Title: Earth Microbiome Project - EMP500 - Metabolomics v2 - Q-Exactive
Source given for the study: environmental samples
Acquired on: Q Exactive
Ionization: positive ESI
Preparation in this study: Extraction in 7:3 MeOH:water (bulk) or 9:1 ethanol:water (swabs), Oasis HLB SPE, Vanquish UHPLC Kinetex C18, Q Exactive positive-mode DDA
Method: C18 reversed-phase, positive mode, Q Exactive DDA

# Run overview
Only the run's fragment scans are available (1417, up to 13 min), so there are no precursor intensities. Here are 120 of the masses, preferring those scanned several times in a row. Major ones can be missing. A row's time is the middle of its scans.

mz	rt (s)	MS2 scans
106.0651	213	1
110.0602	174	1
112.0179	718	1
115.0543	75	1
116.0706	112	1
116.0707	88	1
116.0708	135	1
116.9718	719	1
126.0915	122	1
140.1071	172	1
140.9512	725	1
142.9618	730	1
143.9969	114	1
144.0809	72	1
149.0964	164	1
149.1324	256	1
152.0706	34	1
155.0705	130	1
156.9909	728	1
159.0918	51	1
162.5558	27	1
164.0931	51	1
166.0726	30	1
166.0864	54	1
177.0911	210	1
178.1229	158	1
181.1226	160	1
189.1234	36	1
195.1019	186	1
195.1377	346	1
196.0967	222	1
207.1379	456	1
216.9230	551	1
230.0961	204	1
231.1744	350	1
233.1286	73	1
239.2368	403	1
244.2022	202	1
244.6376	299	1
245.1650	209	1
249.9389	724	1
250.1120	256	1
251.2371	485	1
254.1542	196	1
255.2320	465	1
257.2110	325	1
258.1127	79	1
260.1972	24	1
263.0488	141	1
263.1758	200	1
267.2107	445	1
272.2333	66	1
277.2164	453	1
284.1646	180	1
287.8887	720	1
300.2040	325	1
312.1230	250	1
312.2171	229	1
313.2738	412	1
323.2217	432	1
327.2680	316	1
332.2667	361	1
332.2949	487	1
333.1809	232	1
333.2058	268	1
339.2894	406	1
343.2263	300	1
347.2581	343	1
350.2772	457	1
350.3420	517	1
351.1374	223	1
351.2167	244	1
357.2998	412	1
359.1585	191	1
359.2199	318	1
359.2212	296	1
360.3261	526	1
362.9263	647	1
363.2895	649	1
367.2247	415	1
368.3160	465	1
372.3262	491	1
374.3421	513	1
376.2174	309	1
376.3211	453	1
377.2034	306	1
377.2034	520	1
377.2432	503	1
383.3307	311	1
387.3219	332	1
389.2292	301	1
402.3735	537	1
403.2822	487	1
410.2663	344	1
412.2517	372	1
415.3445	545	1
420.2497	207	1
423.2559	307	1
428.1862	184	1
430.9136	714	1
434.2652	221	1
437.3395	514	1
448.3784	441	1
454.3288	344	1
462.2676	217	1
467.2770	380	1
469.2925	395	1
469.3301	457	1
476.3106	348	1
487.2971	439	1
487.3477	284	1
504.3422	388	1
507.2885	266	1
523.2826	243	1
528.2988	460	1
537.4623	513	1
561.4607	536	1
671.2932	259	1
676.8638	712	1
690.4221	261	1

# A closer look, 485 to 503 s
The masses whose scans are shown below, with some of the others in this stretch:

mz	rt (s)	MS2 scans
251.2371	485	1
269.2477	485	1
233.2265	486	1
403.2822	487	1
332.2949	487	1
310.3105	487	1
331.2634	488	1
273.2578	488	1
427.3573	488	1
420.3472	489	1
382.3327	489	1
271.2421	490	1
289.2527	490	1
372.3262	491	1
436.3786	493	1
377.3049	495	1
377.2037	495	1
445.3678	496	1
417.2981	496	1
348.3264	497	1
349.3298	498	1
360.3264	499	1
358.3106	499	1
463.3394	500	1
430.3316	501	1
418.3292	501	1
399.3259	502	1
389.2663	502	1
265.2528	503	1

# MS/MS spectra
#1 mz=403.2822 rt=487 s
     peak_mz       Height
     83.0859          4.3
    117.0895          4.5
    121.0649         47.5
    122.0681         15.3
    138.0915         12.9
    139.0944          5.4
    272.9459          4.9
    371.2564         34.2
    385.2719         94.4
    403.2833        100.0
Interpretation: Tentative composition C23H40NaO4+. This ion alone may not settle the call.
Peak assignments: 403.2833 = precursor; 385.2719 = C23H38NaO3+; 371.2564 = C22H36NaO3+; 121.0649 = C8H9O+; 83.0859 = C6H11+

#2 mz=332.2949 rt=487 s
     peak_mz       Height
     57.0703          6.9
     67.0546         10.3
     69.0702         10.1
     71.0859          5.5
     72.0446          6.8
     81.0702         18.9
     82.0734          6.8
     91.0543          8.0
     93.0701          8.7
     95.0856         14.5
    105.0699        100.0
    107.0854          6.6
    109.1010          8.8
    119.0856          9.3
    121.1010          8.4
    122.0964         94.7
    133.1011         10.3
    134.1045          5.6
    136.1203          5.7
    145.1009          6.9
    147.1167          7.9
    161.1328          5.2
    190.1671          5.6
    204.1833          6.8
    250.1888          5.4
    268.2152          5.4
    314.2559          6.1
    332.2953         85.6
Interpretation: [M+H]+ of C22H37NO. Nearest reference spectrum phenylethylamide 331, CCCCCCCCCCCCCC(=O)NCCc1ccccc1; the fit is partial, so an isomer is as likely. Branching and double-bond position are not determined by this spectrum.
Peak assignments: 332.2953 = precursor; 122.0964 = C8H12N+; 109.1010 = C8H13+; 105.0699 = C8H9+; 95.0856 = C7H11+; 81.0702 = C6H9+; 71.0859 = C5H11+; 69.0702 = C5H9+; 67.0546 = C5H7+; 57.0703 = C4H9+

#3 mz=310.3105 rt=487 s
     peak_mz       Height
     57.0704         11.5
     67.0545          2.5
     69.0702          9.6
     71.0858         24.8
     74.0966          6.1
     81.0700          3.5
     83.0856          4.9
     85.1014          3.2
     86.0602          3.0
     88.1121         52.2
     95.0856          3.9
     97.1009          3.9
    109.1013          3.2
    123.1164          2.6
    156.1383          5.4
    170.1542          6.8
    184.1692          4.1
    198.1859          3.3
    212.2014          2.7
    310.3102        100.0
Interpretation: Composition C20H40NO+; not identified further.
Peak assignments: 310.3102 = precursor; 212.2014 = C13H26NO+; 198.1859 = C12H24NO+; 184.1692 = C11H22NO+; 170.1542 = C10H20NO+; 156.1383 = C9H18NO+; 123.1164 = C9H15+; 109.1013 = C8H13+; 97.1009 = C7H13+; 95.0856 = C7H11+; 88.1121 = C5H14N+; 86.0602 = C4H8NO+; 85.1014 = C6H13+; 83.0856 = C6H11+; 81.0700 = C6H9+; 74.0966 = C4H12N+; 71.0858 = C5H11+; 69.0702 = C5H9+; 67.0545 = C5H7+; 57.0704 = C4H9+

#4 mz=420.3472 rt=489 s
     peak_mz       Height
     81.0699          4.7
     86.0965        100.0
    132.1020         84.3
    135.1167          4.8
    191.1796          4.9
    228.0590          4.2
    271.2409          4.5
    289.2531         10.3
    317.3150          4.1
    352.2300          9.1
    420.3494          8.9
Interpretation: C26H46NO3+; most likely C26H45NO3 as [M+H]+. No structure assigned.
Peak assignments: 420.3494 = precursor; 289.2531 = C20H33O+; 191.1796 = C14H23+; 135.1167 = C10H15+; 132.1020 = C6H14NO2+; 86.0965 = C5H12N+; 81.0699 = C6H9+

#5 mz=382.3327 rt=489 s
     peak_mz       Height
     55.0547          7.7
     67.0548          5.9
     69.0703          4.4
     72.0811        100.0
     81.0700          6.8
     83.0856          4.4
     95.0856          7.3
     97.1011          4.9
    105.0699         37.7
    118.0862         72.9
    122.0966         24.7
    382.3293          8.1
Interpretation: Probably FA 18:1 amide of valine, C23H43NO3, as [M+H]+.
Peak assignments: 382.3293 = precursor; 122.0966 = C8H12N+; 118.0862 = C5H12NO2+; 105.0699 = C8H9+; 97.1011 = C7H13+; 95.0856 = C7H11+; 83.0856 = C6H11+; 81.0700 = C6H9+; 72.0811 = C4H10N+; 69.0703 = C5H9+; 67.0548 = C5H7+; 55.0547 = C4H7+

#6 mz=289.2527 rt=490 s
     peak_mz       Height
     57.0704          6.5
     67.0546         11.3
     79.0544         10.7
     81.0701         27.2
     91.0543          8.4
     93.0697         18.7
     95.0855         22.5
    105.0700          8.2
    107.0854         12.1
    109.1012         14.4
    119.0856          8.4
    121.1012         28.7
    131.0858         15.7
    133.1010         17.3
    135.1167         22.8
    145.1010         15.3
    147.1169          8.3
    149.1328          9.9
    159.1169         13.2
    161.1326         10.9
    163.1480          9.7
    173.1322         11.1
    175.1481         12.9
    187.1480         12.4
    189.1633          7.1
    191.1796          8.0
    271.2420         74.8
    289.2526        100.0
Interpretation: C20H33O+; most likely C20H34O2 as [M+H-H2O]+. No structure assigned.
Peak assignments: 289.2526 = precursor; 271.2420 = C20H31+; 191.1796 = C14H23+; 189.1633 = C14H21+; 187.1480 = C14H19+; 175.1481 = C13H19+; 173.1322 = C13H17+; 163.1480 = C12H19+; 161.1326 = C12H17+; 159.1169 = C12H15+; 149.1328 = C11H17+; 147.1169 = C11H15+; 145.1010 = C11H13+; 135.1167 = C10H15+; 133.1010 = C10H13+; 131.0858 = C10H11+; 121.1012 = C9H13+; 119.0856 = C9H11+; 109.1012 = C8H13+; 107.0854 = C8H11+; 105.0700 = C8H9+; 95.0855 = C7H11+; 93.0697 = C7H9+; 91.0543 = C7H7+; 81.0701 = C6H9+; 79.0544 = C6H7+; 67.0546 = C5H7+; 57.0704 = C4H9+

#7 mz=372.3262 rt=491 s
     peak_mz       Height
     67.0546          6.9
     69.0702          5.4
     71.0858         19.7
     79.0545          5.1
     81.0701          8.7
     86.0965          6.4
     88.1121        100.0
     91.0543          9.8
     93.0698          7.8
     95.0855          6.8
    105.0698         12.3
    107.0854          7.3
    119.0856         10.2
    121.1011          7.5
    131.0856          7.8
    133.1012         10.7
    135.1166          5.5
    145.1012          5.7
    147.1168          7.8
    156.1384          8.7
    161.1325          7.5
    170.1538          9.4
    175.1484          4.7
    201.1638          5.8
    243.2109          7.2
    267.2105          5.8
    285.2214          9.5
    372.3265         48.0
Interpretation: Composition C25H42NO+; not identified further.
Peak assignments: 372.3265 = precursor; 285.2214 = C20H29O+; 243.2109 = C18H27+; 201.1638 = C15H21+; 175.1484 = C13H19+; 170.1538 = C10H20NO+; 161.1325 = C12H17+; 156.1384 = C9H18NO+; 147.1168 = C11H15+; 145.1012 = C11H13+; 135.1166 = C10H15+; 133.1012 = C10H13+; 131.0856 = C10H11+; 121.1011 = C9H13+; 119.0856 = C9H11+; 107.0854 = C8H11+; 105.0698 = C8H9+; 95.0855 = C7H11+; 93.0698 = C7H9+; 91.0543 = C7H7+; 88.1121 = C5H14N+; 86.0965 = C5H12N+; 81.0701 = C6H9+; 79.0545 = C6H7+; 71.0858 = C5H11+; 69.0702 = C5H9+; 67.0546 = C5H7+
Chance of each structure: amylamine-C20:5, CCC=CCC=CCC=CCC=CCC=CCCCC(=O)NCCCCC as [M+H]+: 7%; CCCCCNC(=O)CCCC=CCC=CCC=CC=CC(O)CCCCC as [M+H-H2O]+ (in silico): 6%; none of these: 87%

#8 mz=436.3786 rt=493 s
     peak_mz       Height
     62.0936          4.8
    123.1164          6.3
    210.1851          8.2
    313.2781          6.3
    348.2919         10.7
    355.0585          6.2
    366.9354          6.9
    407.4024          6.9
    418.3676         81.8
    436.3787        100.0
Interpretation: Composition C27H50NO3+; not identified further.
Peak assignments: 436.3787 = precursor; 418.3676 = C27H48NO2+; 210.1851 = C13H24NO+; 123.1164 = C9H15+
Chance of each structure for C27H49NO3 [M+H]+: Haloxyline b, O=C(C=CC=CCCCCCCCCCCCCCCCCCO)N1CCCC(O)C1: 12%; CC(CN)CCC(O)C(C)C1C(O)CC2C3CCC4CC(O)CCC4(C)C3CCC21C: 5%; none of these: 83%

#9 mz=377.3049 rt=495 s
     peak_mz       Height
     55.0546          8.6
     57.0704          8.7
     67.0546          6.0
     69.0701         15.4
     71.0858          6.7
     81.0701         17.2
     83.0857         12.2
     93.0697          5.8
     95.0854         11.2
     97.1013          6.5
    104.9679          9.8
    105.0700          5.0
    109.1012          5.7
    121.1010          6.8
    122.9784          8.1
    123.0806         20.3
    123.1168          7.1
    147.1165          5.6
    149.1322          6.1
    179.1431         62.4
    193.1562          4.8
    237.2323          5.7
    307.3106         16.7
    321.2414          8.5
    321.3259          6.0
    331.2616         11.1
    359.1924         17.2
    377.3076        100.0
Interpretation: Tentative composition C24H41O3+.
Peak assignments: 377.3076 = precursor; 321.2414 = C20H33O3+; 179.1431 = C12H19O+; 149.1322 = C11H17+; 147.1165 = C11H15+; 123.1168 = C9H15+; 123.0806 = C8H11O+; 121.1010 = C9H13+; 109.1012 = C8H13+; 105.0700 = C8H9+; 97.1013 = C7H13+; 95.0854 = C7H11+; 93.0697 = C7H9+; 83.0857 = C6H11+; 81.0701 = C6H9+; 71.0858 = C5H11+; 69.0701 = C5H9+; 67.0546 = C5H7+; 57.0704 = C4H9+; 55.0546 = C4H7+

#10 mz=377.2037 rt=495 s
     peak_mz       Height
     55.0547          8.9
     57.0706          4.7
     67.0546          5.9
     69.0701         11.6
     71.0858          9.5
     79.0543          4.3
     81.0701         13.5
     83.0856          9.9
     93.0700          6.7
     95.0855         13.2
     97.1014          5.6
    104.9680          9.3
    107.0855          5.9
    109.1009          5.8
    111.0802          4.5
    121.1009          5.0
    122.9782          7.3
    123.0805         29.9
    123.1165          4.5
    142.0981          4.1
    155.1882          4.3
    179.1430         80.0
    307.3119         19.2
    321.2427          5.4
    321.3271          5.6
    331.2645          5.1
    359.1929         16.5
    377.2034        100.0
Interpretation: Mass differences fit H2O to 359.1929. Formula candidates: C15H29N4O7+ 0.59. Top candidate: [M+H]+ of C15H28N4O7. If C15H29N4O7+: assigned product ions: 359.1929 C15H27N4O6+, 179.1430 C12H19O+, 142.0981 C6H12N3O+, 123.1165 C9H15+, 123.0805 C8H11O+, 121.1009 C9H13+, 111.0802 C7H11O+, 109.1009 C8H13+, 107.0855 C8H11+, 97.1014 C7H13+, 95.0855 C7H11+, 93.0700 C7H9+, 83.0856 C6H11+, 81.0701 C6H9+, 79.0543 C6H7+, 71.0858 C5H11+, 69.0701 C5H9+, 67.0546 C5H7+, 57.0706 C4H9+, 55.0547 C4H7+. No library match.

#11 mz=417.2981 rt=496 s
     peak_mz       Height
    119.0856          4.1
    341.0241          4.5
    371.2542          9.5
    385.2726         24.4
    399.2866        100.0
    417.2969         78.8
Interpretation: Tentative composition C24H42NaO4+.
Peak assignments: 417.2969 = precursor; 399.2866 = C24H40NaO3+; 385.2726 = C23H38NaO3+; 119.0856 = C9H11+

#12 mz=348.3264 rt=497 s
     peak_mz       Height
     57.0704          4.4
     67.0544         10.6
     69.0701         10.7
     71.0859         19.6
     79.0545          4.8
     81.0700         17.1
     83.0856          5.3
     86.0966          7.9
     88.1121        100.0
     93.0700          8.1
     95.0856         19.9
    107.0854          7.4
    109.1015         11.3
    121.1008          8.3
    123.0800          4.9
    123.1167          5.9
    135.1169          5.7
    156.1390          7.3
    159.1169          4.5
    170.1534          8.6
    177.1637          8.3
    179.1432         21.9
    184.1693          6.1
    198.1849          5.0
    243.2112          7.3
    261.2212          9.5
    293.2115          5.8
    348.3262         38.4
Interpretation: Composition C23H42NO+; not identified further.
Peak assignments: 348.3262 = precursor; 261.2212 = C18H29O+; 198.1849 = C12H24NO+; 184.1693 = C11H22NO+; 179.1432 = C12H19O+; 177.1637 = C13H21+; 170.1534 = C10H20NO+; 159.1169 = C12H15+; 156.1390 = C9H18NO+; 135.1169 = C10H15+; 123.1167 = C9H15+; 123.0800 = C8H11O+; 121.1008 = C9H13+; 109.1015 = C8H13+; 107.0854 = C8H11+; 95.0856 = C7H11+; 93.0700 = C7H9+; 88.1121 = C5H14N+; 86.0966 = C5H12N+; 83.0856 = C6H11+; 81.0700 = C6H9+; 79.0545 = C6H7+; 71.0859 = C5H11+; 69.0701 = C5H9+; 67.0544 = C5H7+; 57.0704 = C4H9+

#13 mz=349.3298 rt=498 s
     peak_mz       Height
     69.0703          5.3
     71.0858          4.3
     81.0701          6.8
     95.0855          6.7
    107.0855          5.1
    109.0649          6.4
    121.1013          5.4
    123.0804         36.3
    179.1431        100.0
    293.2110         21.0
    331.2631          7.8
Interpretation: Tentative composition C23H42NO+. The selected precursor is its M+1 isotope peak.

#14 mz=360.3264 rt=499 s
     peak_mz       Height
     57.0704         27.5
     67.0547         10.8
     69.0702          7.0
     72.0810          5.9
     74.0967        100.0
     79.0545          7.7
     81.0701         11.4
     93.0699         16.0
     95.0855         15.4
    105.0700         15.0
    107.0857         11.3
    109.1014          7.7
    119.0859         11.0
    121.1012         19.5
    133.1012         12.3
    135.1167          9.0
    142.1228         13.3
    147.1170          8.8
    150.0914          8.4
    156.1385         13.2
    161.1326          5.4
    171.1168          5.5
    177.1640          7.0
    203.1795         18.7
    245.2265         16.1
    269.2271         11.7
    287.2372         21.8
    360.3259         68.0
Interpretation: Tentative composition C24H42NO+.
Peak assignments: 360.3259 = precursor; 287.2372 = C20H31O+; 245.2265 = C18H29+; 203.1795 = C15H23+; 177.1640 = C13H21+; 171.1168 = C13H15+; 161.1326 = C12H17+; 156.1385 = C9H18NO+; 150.0914 = C9H12NO+; 147.1170 = C11H15+; 142.1228 = C8H16NO+; 135.1167 = C10H15+; 133.1012 = C10H13+; 121.1012 = C9H13+; 119.0859 = C9H11+; 109.1014 = C8H13+; 107.0857 = C8H11+; 105.0700 = C8H9+; 95.0855 = C7H11+; 93.0699 = C7H9+; 81.0701 = C6H9+; 79.0545 = C6H7+; 74.0967 = C4H12N+; 72.0810 = C4H10N+; 69.0702 = C5H9+; 67.0547 = C5H7+; 57.0704 = C4H9+

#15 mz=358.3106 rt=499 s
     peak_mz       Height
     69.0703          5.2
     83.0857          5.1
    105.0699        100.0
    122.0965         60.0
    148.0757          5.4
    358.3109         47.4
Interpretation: C24H40NO+; most likely C24H39NO as [M+H]+. No structure assigned.
Peak assignments: 358.3109 = precursor; 148.0757 = C9H10NO+; 122.0965 = C8H12N+; 105.0699 = C8H9+; 83.0857 = C6H11+; 69.0703 = C5H9+

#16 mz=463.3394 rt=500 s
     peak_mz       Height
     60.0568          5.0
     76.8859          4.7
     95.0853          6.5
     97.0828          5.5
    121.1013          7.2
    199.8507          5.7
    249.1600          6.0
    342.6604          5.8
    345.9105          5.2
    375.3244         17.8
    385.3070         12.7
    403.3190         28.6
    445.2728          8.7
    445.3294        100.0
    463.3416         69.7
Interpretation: Tentative composition C26H48NaO5+.
Peak assignments: 463.3416 = precursor; 445.3294 = C26H46NaO4+; 403.3190 = C24H44NaO3+; 385.3070 = C24H42NaO2+; 375.3244 = C23H44NaO2+; 121.1013 = C9H13+; 95.0853 = C7H11+

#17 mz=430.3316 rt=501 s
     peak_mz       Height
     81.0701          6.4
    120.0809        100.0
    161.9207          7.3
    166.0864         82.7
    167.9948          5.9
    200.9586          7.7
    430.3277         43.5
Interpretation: Tentatively the lipid FA 18:1 amide of phenylalanine (C27H43NO3, [M+H]+).
Peak assignments: 430.3277 = precursor; 166.0864 = C9H12NO2+; 120.0809 = C8H10N+; 81.0701 = C6H9+

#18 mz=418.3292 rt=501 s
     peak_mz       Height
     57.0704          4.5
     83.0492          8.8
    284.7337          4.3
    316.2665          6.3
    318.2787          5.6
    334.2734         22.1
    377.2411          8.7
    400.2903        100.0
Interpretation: Composition C24H45NNaO3+; not identified further. This ion alone may not settle the call.

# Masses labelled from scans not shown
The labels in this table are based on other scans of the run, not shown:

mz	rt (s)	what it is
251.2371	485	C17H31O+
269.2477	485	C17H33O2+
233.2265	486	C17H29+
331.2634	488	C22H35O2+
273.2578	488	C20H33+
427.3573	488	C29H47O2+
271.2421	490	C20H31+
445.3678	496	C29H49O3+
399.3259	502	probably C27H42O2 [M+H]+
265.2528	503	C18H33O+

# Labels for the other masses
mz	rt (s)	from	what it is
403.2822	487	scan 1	tentatively C23H40NaO4+
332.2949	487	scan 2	tentatively phenylethylamide 331 or an isomer, C22H37NO [M+H]+
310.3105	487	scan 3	C20H40NO+
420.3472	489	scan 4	probably C26H45NO3 [M+H]+
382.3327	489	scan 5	likely FA 18:1 amide of valine, C23H43NO3 [M+H]+
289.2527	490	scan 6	probably C20H34O2 [M+H-H2O]+
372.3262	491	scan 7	C25H42NO+
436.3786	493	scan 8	C27H50NO3+
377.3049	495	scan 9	tentatively C24H41O3+
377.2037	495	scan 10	unlabelled
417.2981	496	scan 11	tentatively C24H42NaO4+
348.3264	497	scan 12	C23H42NO+
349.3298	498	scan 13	perhaps an isotope peak of C23H42NO+
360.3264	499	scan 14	tentatively C24H42NO+
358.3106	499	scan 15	probably C24H39NO [M+H]+
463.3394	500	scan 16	tentatively C26H48NaO5+
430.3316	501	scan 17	tentatively FA 18:1 amide of phenylalanine, C27H43NO3 [M+H]+
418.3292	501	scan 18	probably C24H45NNaO3+
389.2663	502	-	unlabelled